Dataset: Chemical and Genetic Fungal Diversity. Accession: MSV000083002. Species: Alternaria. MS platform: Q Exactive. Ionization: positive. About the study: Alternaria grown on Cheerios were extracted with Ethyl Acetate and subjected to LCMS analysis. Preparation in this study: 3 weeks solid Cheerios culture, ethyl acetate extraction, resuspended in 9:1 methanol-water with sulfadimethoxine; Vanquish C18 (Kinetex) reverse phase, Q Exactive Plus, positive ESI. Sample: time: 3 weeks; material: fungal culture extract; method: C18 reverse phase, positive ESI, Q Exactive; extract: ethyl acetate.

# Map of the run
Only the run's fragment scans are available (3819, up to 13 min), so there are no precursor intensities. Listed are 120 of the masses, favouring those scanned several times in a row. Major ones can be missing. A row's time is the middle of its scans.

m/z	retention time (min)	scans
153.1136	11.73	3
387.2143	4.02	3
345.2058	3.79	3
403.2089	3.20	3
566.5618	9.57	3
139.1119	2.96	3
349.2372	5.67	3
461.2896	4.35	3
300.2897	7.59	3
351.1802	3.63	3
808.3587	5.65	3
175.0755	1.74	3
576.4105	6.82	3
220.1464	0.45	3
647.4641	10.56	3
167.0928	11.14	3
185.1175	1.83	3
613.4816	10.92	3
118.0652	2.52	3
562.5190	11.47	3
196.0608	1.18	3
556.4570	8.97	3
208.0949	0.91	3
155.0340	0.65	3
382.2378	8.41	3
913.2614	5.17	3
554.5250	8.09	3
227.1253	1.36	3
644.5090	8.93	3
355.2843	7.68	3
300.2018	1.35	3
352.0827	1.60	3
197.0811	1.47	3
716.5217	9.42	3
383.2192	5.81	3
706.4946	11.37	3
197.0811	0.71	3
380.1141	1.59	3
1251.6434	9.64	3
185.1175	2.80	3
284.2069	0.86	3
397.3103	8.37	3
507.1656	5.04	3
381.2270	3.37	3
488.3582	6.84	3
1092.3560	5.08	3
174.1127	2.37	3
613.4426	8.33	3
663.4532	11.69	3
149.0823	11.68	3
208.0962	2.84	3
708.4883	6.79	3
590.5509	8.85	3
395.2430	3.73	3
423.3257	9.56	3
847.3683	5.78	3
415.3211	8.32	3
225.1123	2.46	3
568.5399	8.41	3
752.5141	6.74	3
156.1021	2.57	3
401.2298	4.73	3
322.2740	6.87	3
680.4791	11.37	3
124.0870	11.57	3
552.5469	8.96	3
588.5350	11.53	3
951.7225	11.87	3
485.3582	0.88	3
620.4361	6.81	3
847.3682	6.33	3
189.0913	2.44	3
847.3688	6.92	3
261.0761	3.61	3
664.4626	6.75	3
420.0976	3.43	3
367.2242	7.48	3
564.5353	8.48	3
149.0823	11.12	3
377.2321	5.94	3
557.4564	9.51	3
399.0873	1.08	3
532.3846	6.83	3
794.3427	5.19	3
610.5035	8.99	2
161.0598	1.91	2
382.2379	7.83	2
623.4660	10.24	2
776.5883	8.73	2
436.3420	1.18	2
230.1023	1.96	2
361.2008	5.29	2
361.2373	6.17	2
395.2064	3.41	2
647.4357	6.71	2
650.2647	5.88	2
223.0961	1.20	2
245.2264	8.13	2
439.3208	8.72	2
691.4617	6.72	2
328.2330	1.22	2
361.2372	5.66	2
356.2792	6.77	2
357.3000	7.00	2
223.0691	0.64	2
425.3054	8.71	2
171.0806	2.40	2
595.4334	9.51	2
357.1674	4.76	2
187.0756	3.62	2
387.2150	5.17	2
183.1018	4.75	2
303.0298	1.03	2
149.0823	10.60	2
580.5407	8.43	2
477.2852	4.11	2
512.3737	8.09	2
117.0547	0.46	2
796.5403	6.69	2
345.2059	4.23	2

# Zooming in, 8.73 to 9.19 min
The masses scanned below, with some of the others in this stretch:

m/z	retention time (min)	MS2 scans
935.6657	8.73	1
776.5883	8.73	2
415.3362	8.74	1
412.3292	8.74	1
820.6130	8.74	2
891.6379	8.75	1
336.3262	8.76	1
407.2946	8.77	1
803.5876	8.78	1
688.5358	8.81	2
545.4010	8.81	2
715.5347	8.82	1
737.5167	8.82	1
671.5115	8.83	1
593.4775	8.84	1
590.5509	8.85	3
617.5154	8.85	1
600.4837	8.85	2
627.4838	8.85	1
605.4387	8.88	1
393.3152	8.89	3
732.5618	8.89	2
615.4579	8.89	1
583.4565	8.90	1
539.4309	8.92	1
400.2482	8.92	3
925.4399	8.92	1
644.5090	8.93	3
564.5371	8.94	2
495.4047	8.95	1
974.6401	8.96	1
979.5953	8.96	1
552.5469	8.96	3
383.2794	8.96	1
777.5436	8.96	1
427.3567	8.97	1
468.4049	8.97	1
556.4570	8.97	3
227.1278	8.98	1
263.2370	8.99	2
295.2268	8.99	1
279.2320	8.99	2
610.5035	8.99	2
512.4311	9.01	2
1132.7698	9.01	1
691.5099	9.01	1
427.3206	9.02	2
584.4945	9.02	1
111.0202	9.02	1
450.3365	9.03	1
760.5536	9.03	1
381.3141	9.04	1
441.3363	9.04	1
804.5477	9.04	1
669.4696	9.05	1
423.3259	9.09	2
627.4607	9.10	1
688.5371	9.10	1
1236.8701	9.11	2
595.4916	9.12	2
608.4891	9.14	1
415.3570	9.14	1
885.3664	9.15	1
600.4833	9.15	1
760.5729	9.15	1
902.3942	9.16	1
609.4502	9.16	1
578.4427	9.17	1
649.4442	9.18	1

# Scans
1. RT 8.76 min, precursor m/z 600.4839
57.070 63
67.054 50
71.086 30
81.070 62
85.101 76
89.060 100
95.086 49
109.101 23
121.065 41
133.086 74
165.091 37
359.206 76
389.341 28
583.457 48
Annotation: The ion is C34H66NO7+. Confidence 0.96.
Peak formulas, by exact mass: 57.070: C4H9+; 67.054: C5H7+; 71.086: C5H11+; 81.070: C6H9+; 85.101: C6H13+; 95.086: C7H11+; 109.101: C8H13+; 121.065: C8H9O+; 165.091: C10H13O2+; 359.206: C18H31O7+; 583.457: C34H63O7+ (NH3 lost)

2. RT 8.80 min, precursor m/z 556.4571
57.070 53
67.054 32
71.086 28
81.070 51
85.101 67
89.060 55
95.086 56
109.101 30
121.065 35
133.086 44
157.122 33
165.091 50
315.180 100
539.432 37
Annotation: Likely formula C32H58O6 ([M+NH4]+, ion C32H62NO6+). Confidence 0.92.
Structure candidates for C32H58O6 [M+NH4]+, most likely first: CCCCCCCCOCCOCCOCCOCCOCCOc1ccc(C(C)(C)CC(C)(C)C)cc1 (in silico) 8%; CCCCC(CC)COCCOCCOCCOCCOCCOc1ccc(C(C)(C)CC(C)(C)C)cc1 (in silico) 3%; none of these 89%
Peak formulas, by exact mass: 57.070: C4H9+; 67.054: C5H7+; 71.086: C5H11+; 81.070: C6H9+; 85.101: C6H13+; 95.086: C7H11+; 109.101: C8H13+; 121.065: C8H9O+; 157.122: C9H17O2+; 165.091: C10H13O2+; 315.180: C16H27O6+; 539.432: C32H59O6+ (NH3 lost)

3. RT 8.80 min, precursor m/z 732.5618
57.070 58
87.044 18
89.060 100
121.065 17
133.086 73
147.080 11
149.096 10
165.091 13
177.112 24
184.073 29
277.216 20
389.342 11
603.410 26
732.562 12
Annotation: The ion is C40H78NO10+. Confidence 0.97. Class: Benzene and substituted derivatives.
Peak formulas, by exact mass: 57.070: C4H9+; 87.044: C4H7O2+; 121.065: C8H9O+; 147.080: C10H11O+; 149.096: C10H13O+; 165.091: C10H13O2+; 277.216: C18H29O2+; 389.342: C26H45O2+; 603.410: C32H59O10+ (C8H19N lost); 732.562: precursor

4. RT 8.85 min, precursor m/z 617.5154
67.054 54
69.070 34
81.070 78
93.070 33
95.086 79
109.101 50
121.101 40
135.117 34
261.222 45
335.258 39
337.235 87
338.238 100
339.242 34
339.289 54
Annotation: Tentative composition C39H69O5+. Confidence 0.70.
Peak formulas, by exact mass: 67.054: C5H7+; 69.070: C5H9+; 81.070: C6H9+; 93.070: C7H9+; 95.086: C7H11+; 109.101: C8H13+; 135.117: C10H15+; 261.222: C18H29O+; 335.258: C21H35O3+; 339.289: C21H39O3+

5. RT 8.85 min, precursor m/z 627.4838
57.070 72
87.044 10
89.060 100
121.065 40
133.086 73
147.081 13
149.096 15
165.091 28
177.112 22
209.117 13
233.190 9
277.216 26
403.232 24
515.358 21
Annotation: Tentative composition C36H67O8+. Another ion of the same compound would help confirm this. Confidence 0.69.
Peak formulas, by exact mass: 57.070: C4H9+; 87.044: C4H7O2+; 121.065: C8H9O+; 147.081: C10H11O+; 149.096: C10H13O+; 165.091: C10H13O2+; 209.117: C12H17O3+; 233.190: C16H25O+; 277.216: C18H29O2+; 403.232: C20H35O8+; 515.358: C28H51O8+ (C8H16 lost)

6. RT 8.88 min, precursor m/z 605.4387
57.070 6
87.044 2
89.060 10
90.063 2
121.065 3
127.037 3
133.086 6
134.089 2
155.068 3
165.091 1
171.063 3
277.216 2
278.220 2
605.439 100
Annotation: Likely formula C34H62O7 ([M+Na]+, ion C34H62NaO7+). Another ion of the same compound would help confirm this. Confidence 0.79.
Peak formulas, by exact mass: 57.070: C4H9+; 87.044: C4H7O2+; 121.065: C8H9O+; 127.037: C4H8NaO3+; 155.068: C6H12NaO3+; 165.091: C10H13O2+; 171.063: C6H12NaO4+; 277.216: C18H29O2+; 605.439: precursor

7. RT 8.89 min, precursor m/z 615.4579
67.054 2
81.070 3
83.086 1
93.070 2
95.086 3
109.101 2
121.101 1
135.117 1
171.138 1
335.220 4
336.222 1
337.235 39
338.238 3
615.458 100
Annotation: Tentative composition C36H64NaO6+. This scan alone may not settle the call. Confidence 0.72.
Peak formulas, by exact mass: 67.054: C5H7+; 81.070: C6H9+; 93.070: C7H9+; 95.086: C7H11+; 109.101: C8H13+; 335.220: C18H32NaO4+; 337.235: C18H34NaO4+; 615.458: precursor

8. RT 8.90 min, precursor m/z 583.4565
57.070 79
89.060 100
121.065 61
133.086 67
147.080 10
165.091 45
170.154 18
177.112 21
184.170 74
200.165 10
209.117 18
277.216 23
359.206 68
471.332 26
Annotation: Comes out with scan 6, and together they fit one molecule, C34H62O7, as [M+Na]+ there and [M+H]+ here. So this ion is probably C34H63O7+.
Peak formulas, by exact mass: 57.070: C4H9+; 121.065: C8H9O+; 147.080: C10H11O+; 165.091: C10H13O2+; 209.117: C12H17O3+; 277.216: C18H29O2+; 359.206: C18H31O7+; 471.332: C26H47O7+ (C8H16 lost)

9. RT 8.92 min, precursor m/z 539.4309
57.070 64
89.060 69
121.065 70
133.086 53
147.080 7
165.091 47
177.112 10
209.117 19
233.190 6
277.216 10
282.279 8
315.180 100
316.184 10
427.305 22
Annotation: Elutes with scan 2, and together they fit one molecule, C32H58O6, as [M+NH4]+ there and [M+H]+ here. So this ion is probably C32H59O6+.
Peak formulas, by exact mass: 57.070: C4H9+; 121.065: C8H9O+; 147.080: C10H11O+; 165.091: C10H13O2+; 209.117: C12H17O3+; 233.190: C16H25O+; 277.216: C18H29O2+; 315.180: C16H27O6+; 427.305: C24H43O6+ (C8H16 lost)

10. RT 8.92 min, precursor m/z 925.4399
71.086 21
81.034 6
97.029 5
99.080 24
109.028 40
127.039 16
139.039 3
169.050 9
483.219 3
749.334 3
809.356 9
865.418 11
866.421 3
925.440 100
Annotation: Likely formula C44H70O19 ([M+Na]+, ion C44H70NaO19+). Confidence 0.88.
Peak formulas, by exact mass: 71.086: C5H11+; 81.034: C5H5O+; 97.029: C5H5O2+; 99.080: C6H11O+; 109.028: C6H5O2+; 127.039: C6H7O3+; 139.039: C7H7O3+; 169.050: C8H9O4+; 483.219: C22H36NaO10+; 749.334: C36H54NaO15+ (C8H16O4 lost); 809.356: C38H58NaO17+ (C6H12O2 lost); 865.418: C42H66NaO17+ (C2H4O2 lost); 925.440: precursor

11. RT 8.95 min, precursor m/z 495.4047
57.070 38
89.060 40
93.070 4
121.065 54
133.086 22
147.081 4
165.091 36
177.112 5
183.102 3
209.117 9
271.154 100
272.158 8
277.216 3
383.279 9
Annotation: Likely formula C30H54O5 ([M+H]+, ion C30H55O5+). Confidence 0.91.
Peak formulas, by exact mass: 57.070: C4H9+; 93.070: C7H9+; 121.065: C8H9O+; 165.091: C10H13O2+; 209.117: C12H17O3+; 271.154: C14H23O5+; 383.279: C22H39O5+ (C8H16 lost)

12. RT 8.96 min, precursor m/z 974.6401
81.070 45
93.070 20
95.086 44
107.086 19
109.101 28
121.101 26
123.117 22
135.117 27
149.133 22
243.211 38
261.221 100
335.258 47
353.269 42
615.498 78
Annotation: Fragments with one fitting formula: 149.133 C11H17+, 135.117 C10H15+, 123.117 C9H15+, 109.101 C8H13+, 107.086 C8H11+, 95.086 C7H11+, 93.070 C7H9+, 81.070 C6H9+.

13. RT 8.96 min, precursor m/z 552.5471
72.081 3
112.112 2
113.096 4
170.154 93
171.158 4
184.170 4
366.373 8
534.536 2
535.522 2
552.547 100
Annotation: Likely formula C34H69N3O2 ([M+H]+, ion C34H70N3O2+). Confidence 0.81. Class: Fatty Acyls.
Structure candidates for C34H69N3O2 [M+H]+, most likely first: CCCCCCCCCCCCCCCCCCCC(=O)NCCCCNCCCNC(=O)CCCCCC (in silico) 12%; none of these 88%
Peak formulas, by exact mass: 113.096: C7H13O+; 170.154: C10H20NO+; 184.170: C11H22NO+; 366.373: C24H48NO+ (C10H22N2O lost); 552.547: precursor

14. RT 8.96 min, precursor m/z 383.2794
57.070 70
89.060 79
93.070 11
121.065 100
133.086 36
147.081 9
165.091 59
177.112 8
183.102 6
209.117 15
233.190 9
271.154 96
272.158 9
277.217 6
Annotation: [M+H]+ of C22H38O5; a weak lead is Triton X-45(n=4), CC(C)(C)CC(C)(C)c1ccc(OCCOCCOCCOCCO)cc1 or something close to it. Confidence 0.52. Class: Benzene and substituted derivatives.
Structure candidates for C22H38O5 [M+H]+, most likely first: Triton X-45(n=4), CC(C)(C)CC(C)(C)c1ccc(OCCOCCOCCOCCO)cc1 45%; none of these 55%
Peak formulas, by exact mass: 57.070: C4H9+; 93.070: C7H9+; 121.065: C8H9O+; 147.081: C10H11O+; 165.091: C10H13O2+; 183.102: C10H15O3+; 209.117: C12H17O3+ (C10H22O2 lost); 233.190: C16H25O+ (C6H14O4 lost); 271.154: C14H23O5+ (C8H16 lost); 277.217: C18H29O2+ (C4H10O3 lost)

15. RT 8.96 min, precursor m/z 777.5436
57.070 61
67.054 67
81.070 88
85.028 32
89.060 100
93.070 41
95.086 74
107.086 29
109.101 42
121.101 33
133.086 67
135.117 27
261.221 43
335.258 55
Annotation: Tentative composition C43H79NaO8P+. Another ion of the same compound would help confirm this. Confidence 0.82.
Peak formulas, by exact mass: 57.070: C4H9+; 67.054: C5H7+; 81.070: C6H9+; 85.028: C4H5O2+; 93.070: C7H9+; 95.086: C7H11+; 107.086: C8H11+; 109.101: C8H13+; 135.117: C10H15+; 261.221: C18H29O+; 335.258: C21H35O3+

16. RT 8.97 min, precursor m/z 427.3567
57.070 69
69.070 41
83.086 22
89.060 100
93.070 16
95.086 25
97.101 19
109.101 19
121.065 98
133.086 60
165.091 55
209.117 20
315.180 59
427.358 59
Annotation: The ion is C29H47O2+. Confidence 0.97. Class: Steroids and steroid derivatives. This scan alone may not settle the call.
Peak formulas, by exact mass: 57.070: C4H9+; 69.070: C5H9+; 83.086: C6H11+; 93.070: C7H9+; 95.086: C7H11+; 97.101: C7H13+; 109.101: C8H13+; 121.065: C8H9O+; 165.091: C10H13O2+; 427.358: precursor

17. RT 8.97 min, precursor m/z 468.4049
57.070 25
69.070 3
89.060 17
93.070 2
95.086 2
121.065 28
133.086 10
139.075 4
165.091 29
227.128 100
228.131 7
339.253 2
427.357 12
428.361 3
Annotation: Tentative composition C28H54NO4+. Confidence 0.81.
Peak formulas, by exact mass: 57.070: C4H9+; 121.065: C8H9O+; 139.075: C8H11O2+; 165.091: C10H13O2+; 227.128: C12H19O4+

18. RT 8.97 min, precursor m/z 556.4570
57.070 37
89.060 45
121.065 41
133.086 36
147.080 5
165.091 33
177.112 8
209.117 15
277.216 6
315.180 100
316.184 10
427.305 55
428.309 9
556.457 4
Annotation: Likely formula C32H58O6 ([M+NH4]+, ion C32H62NO6+). Confidence 1.00.
Structure candidates for C32H58O6 [M+NH4]+, most likely first: CCCCCCCCOCCOCCOCCOCCOCCOc1ccc(C(C)(C)CC(C)(C)C)cc1 (in silico) 8%; CCCCC(CC)COCCOCCOCCOCCOCCOc1ccc(C(C)(C)CC(C)(C)C)cc1 (in silico) 3%; none of these 89%
Peak formulas, by exact mass: 57.070: C4H9+; 121.065: C8H9O+; 147.080: C10H11O+; 165.091: C10H13O2+; 209.117: C12H17O3+; 277.216: C18H29O2+; 315.180: C16H27O6+; 427.305: C24H43O6+ (C8H19N lost); 556.457: precursor

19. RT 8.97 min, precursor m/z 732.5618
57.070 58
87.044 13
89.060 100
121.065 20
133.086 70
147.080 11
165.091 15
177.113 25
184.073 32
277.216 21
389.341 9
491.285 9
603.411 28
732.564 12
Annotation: The ion is best explained as C40H78NO10+.
Peak formulas, by exact mass: 57.070: C4H9+; 87.044: C4H7O2+; 121.065: C8H9O+; 147.080: C10H11O+; 165.091: C10H13O2+; 277.216: C18H29O2+; 389.341: C26H45O2+; 491.285: C24H43O10+; 603.411: C32H59O10+ (C8H19N lost); 732.564: precursor

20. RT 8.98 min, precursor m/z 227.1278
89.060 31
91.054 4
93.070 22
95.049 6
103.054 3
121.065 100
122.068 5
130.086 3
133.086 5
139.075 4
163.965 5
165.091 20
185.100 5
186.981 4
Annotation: [M+H]+ of C12H18O4; a weak lead is 2-[2-(2-phenoxyethoxy)ethoxy]ethanol, OCCOCCOCCOc1ccccc1 or something close to it. Confidence 0.52. Class: Phenol ethers.
Structure candidates for C12H18O4 [M+H]+, most likely first: 2-[2-(2-phenoxyethoxy)ethoxy]ethanol, OCCOCCOCCOc1ccccc1 43%; none of these 57%
Peak formulas, by exact mass: 89.060: C4H9O2+ (C8H10O2 lost); 91.054: C7H7+ (C5H12O4 lost); 93.070: C7H9+ (C5H10O4 lost); 95.049: C6H7O+ (C6H12O3 lost); 121.065: C8H9O+ (C4H10O3 lost); 133.086: C6H13O3+ (C6H6O lost); 139.075: C8H11O2+ (C4H8O2 lost); 165.091: C10H13O2+ (C2H6O2 lost)

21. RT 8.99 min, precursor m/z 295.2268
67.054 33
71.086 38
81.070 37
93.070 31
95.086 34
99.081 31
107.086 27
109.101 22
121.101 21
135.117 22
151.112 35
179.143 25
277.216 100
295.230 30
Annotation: Likely formula C18H30O3 ([M+H]+, ion C18H31O3+). Confidence 0.98.
Peak formulas, by exact mass: 67.054: C5H7+; 71.086: C5H11+; 81.070: C6H9+; 93.070: C7H9+; 95.086: C7H11+; 99.081: C6H11O+ (C12H20O2 lost); 107.086: C8H11+ (C10H20O3 lost); 109.101: C8H13+ (C10H18O3 lost); 135.117: C10H15+ (C8H16O3 lost); 151.112: C10H15O+ (C8H16O2 lost); 179.143: C12H19O+ (C6H12O2 lost); 277.216: C18H29O2+ (H2O lost); 295.230: precursor

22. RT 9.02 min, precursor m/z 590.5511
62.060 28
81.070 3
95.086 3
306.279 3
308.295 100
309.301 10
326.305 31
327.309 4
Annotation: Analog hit: Cer 36:2;O2 | [M+H-H2O]+ | delta +44.0262 | +C2H4O. Ion formula C38H72NO3+. The link is tentative.
Peak formulas, by exact mass: 81.070: C6H9+; 95.086: C7H11+; 308.295: C20H38NO+; 326.305: C20H40NO2+

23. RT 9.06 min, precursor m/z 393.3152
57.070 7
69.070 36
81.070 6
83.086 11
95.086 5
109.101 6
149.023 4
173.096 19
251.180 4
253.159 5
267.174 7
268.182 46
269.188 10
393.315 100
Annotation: The ion is C28H41O+. Confidence 0.95.
Peak formulas, by exact mass: 57.070: C4H9+; 69.070: C5H9+; 81.070: C6H9+; 83.086: C6H11+; 95.086: C7H11+; 109.101: C8H13+; 173.096: C12H13O+; 251.180: C19H23+ (C9H18O lost); 253.159: C18H21O+ (C10H20 lost); 267.174: C19H23O+ (C9H18 lost); 268.182: C19H24O+•; 393.315: precursor

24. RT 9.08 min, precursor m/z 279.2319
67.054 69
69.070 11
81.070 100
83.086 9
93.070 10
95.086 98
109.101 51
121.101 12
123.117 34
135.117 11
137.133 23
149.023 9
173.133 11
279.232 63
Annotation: The ion is C18H31O2+. Confidence 1.00. Class: Fatty Acyls.
Peak formulas, by exact mass: 67.054: C5H7+; 69.070: C5H9+; 81.070: C6H9+ (C12H22O2 lost); 83.086: C6H11+ (C12H20O2 lost); 93.070: C7H9+ (C11H22O2 lost); 95.086: C7H11+ (C11H20O2 lost); 109.101: C8H13+ (C10H18O2 lost); 123.117: C9H15+ (C9H16O2 lost); 135.117: C10H15+ (C8H16O2 lost); 137.133: C10H17+ (C8H14O2 lost); 279.232: precursor

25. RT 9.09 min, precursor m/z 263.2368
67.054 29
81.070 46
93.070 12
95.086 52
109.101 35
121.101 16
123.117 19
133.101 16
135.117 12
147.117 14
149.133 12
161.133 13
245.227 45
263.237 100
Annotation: The ion is C18H31O+. Confidence 1.00. Class: Fatty Acyls. May be an in-source fragment.
Peak formulas, by exact mass: 67.054: C5H7+ (C13H24O lost); 81.070: C6H9+ (C12H22O lost); 93.070: C7H9+ (C11H22O lost); 95.086: C7H11+ (C11H20O lost); 109.101: C8H13+ (C10H18O lost); 123.117: C9H15+ (C9H16O lost); 133.101: C10H13+ (C8H18O lost); 135.117: C10H15+ (C8H16O lost); 147.117: C11H15+ (C7H16O lost); 149.133: C11H17+ (C7H14O lost); 161.133: C12H17+ (C6H14O lost); 245.227: C18H29+ (H2O lost); 263.237: precursor

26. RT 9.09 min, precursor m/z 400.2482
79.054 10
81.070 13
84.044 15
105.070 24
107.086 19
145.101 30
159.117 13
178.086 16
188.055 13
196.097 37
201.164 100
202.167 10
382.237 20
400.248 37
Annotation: Neutral formula C24H33NO4 ([M+H]+); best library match Altersetin, SMILES CC=CC=CC1C=CC2CC(C)CCC2C1(C)C(O)=C1C(=O)C(C(C)O)N=C1O. Alternative with the same formula: CC=CC=CC1C=CC2CC(C)CCC2C1(C)C(=O)c1c(O)[nH]c(C(C)O)c1O.
Peak formulas, by exact mass: 79.054: C6H7+; 81.070: C6H9+; 84.044: C4H6NO+; 105.070: C8H9+; 107.086: C8H11+; 145.101: C11H13+; 159.117: C12H15+; 178.086: C10H12NO2+; 196.097: C10H14NO3+; 201.164: C15H21+ (C9H13NO4 lost); 382.237: C24H32NO3+ (H2O lost); 400.248: precursor

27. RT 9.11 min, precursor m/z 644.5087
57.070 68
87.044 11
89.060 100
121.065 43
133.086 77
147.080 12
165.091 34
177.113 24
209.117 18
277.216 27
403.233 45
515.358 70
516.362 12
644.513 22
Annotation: Likely formula C36H66O8 ([M+NH4]+, ion C36H70NO8+). Confidence 0.97. Class: Benzene and substituted derivatives.
Structure candidates for C36H66O8 [M+NH4]+, most likely first: CC(C)(C)CC(C)(C)c1ccc(OCCOCCOCCOCCOCCOCCOCCO)c(C(C)(C)CC(C)(C)C)c1 (in silico) 16%; none of these 84%
Peak formulas, by exact mass: 57.070: C4H9+; 87.044: C4H7O2+; 121.065: C8H9O+; 147.080: C10H11O+; 165.091: C10H13O2+; 209.117: C12H17O3+; 277.216: C18H29O2+; 403.233: C20H35O8+; 515.358: C28H51O8+ (C8H19N lost); 644.513: precursor

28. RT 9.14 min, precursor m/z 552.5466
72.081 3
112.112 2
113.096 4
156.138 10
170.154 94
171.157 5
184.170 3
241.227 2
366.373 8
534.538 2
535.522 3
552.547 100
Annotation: Likely formula C34H69N3O2 ([M+H]+, ion C34H70N3O2+). Confidence 0.81. Class: Fatty Acyls.
Structure candidates for C34H69N3O2 [M+H]+, most likely first: CCCCCCCCCCCCCCCCCCCC(=O)NCCCCNCCCNC(=O)CCCCCC (in silico) 12%; none of these 88%
Peak formulas, by exact mass: 113.096: C7H13O+; 156.138: C9H18NO+; 170.154: C10H20NO+; 366.373: C24H48NO+ (C10H22N2O lost); 552.547: precursor

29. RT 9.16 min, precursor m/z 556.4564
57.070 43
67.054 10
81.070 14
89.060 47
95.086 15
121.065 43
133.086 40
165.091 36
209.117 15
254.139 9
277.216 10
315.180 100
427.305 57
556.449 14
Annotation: Likely formula C32H58O6 ([M+NH4]+, ion C32H62NO6+). Confidence 0.99.
Structure candidates for C32H58O6 [M+NH4]+, most likely first: CCCCCCCCOCCOCCOCCOCCOCCOc1ccc(C(C)(C)CC(C)(C)C)cc1 (in silico) 8%; CCCCC(CC)COCCOCCOCCOCCOCCOc1ccc(C(C)(C)CC(C)(C)C)cc1 (in silico) 3%; none of these 89%
Peak formulas, by exact mass: 57.070: C4H9+; 67.054: C5H7+; 81.070: C6H9+; 95.086: C7H11+; 121.065: C8H9O+; 165.091: C10H13O2+; 209.117: C12H17O3+; 254.139: C13H20NO4+; 277.216: C18H29O2+; 315.180: C16H27O6+; 427.305: C24H43O6+ (C8H19N lost)

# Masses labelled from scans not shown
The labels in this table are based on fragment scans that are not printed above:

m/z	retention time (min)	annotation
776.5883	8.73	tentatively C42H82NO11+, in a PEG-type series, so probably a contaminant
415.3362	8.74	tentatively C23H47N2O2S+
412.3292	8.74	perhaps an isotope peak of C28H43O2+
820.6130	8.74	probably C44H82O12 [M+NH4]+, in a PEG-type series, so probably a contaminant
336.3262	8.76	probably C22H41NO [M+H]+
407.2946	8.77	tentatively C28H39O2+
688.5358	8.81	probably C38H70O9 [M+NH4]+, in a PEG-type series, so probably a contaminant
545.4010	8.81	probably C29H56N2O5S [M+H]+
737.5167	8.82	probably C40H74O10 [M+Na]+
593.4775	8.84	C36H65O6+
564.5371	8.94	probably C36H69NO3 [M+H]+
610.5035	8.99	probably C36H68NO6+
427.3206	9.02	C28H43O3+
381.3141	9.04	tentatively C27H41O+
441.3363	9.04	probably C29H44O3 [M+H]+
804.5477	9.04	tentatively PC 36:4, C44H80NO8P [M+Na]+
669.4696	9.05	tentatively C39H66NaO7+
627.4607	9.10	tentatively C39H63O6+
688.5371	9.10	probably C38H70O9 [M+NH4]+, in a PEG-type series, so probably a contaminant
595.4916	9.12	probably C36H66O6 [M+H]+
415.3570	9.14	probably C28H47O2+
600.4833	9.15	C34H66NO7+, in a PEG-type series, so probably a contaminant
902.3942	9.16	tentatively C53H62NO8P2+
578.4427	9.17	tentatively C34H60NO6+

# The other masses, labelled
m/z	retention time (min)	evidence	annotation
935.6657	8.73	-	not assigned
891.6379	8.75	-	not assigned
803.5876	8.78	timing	probably [M+H]+ of the molecule that gives 820.6130 (C44H82O12), in a PEG-type series, so probably a contaminant
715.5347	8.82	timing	probably [M+H]+ of the molecule that gives 737.5167 (C40H74O10)
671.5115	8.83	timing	probably [M+H]+ of the molecule that gives 688.5358 (C38H70O9), in a PEG-type series, so probably a contaminant
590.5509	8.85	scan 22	C38H72NO3+
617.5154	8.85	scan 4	tentatively C39H69O5+
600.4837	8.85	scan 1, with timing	probably [M+NH4]+ of the molecule that gives 605.4387 (C34H62O7)
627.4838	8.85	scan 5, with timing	probably [M+H]+ of the molecule that gives 644.5090 (C36H66O8), in a PEG-type series, so probably a contaminant
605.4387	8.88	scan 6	probably C34H62O7 [M+Na]+
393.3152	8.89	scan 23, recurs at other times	C28H41O+ (perhaps background, or a peak's tail)
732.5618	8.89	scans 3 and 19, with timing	probably [M+NH4]+ of the molecule that gives 737.5167 (C40H74O10)
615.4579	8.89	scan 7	tentatively C36H64NaO6+
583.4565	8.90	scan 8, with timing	probably [M+H]+ of the molecule that gives 605.4387 (C34H62O7)
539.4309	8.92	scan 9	probably C32H58O6 [M+H]+
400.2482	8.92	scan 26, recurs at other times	putatively Altersetin or an isomer, C24H33NO4 [M+H]+ (perhaps background, or a peak's tail)
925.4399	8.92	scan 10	probably C44H70O19 [M+Na]+
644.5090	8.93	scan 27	probably C36H66O8 [M+NH4]+, in a PEG-type series, so probably a contaminant
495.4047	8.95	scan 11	probably C30H54O5 [M+H]+
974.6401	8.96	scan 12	not assigned
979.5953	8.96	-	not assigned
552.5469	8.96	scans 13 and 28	probably C34H69N3O2 [M+H]+
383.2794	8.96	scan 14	tentatively Triton X-45(n=4) or an isomer, C22H38O5 [M+H]+, usually a lab contaminant
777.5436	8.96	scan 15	tentatively C43H79NaO8P+
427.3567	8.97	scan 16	probably C29H47O2+
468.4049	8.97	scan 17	tentatively C28H54NO4+
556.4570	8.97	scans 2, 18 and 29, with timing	probably [M+NH4]+ of the molecule that gives 539.4309 (C32H58O6)
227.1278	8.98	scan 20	tentatively 2-[2-(2-phenoxyethoxy)ethoxy]ethanol or an isomer, C12H18O4 [M+H]+, usually a lab contaminant
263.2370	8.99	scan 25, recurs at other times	C18H31O+ (perhaps background, or a peak's tail)
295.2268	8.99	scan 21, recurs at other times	probably C18H30O3 [M+H]+ (perhaps background, or a peak's tail)
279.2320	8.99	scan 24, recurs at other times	C18H31O2+ (perhaps background, or a peak's tail)
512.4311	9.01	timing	probably [M+NH4]+ of the molecule that gives 495.4047 (C30H54O5)
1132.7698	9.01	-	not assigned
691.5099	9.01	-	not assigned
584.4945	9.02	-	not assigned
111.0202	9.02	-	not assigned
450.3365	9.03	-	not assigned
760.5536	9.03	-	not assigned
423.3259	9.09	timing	probably [M+H-H2O]+ of the molecule that gives 441.3363 (C29H44O3)
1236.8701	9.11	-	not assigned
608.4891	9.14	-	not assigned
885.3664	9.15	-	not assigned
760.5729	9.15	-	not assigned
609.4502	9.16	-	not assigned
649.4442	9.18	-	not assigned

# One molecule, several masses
- At 8.74 min, 2 masses probably come from one molecule, C44H82O12, in a PEG-type series, so probably a contaminant: 820.6130 [M+NH4]+ and 803.5876 [M+H]+.
- At 8.81 min, 2 masses probably come from one molecule, C38H70O9, in a PEG-type series, so probably a contaminant: 688.5358 [M+NH4]+ and 671.5115 [M+H]+.
- At 8.82 min, 3 masses probably come from one molecule, C40H74O10: 737.5167 [M+Na]+, 715.5347 [M+H]+ and 732.5618 [M+NH4]+.
- At 8.88 min, 3 masses probably come from one molecule, C34H62O7: 605.4387 [M+Na]+, 583.4565 [M+H]+ and 600.4837 [M+NH4]+.
- At 8.92 min, 2 masses probably come from one molecule, C32H58O6: 539.4309 [M+H]+ and 556.4570 [M+NH4]+.
- At 8.93 min, 2 masses probably come from one molecule, C36H66O8, in a PEG-type series, so probably a contaminant: 644.5090 [M+NH4]+ and 627.4838 [M+H]+.
- At 8.95 min, 2 masses probably come from one molecule, C30H54O5: 495.4047 [M+H]+ and 512.4311 [M+NH4]+.
- At 9.04 min, 2 masses probably come from one molecule, C29H44O3: 441.3363 [M+H]+ and 423.3259 [M+H-H2O]+.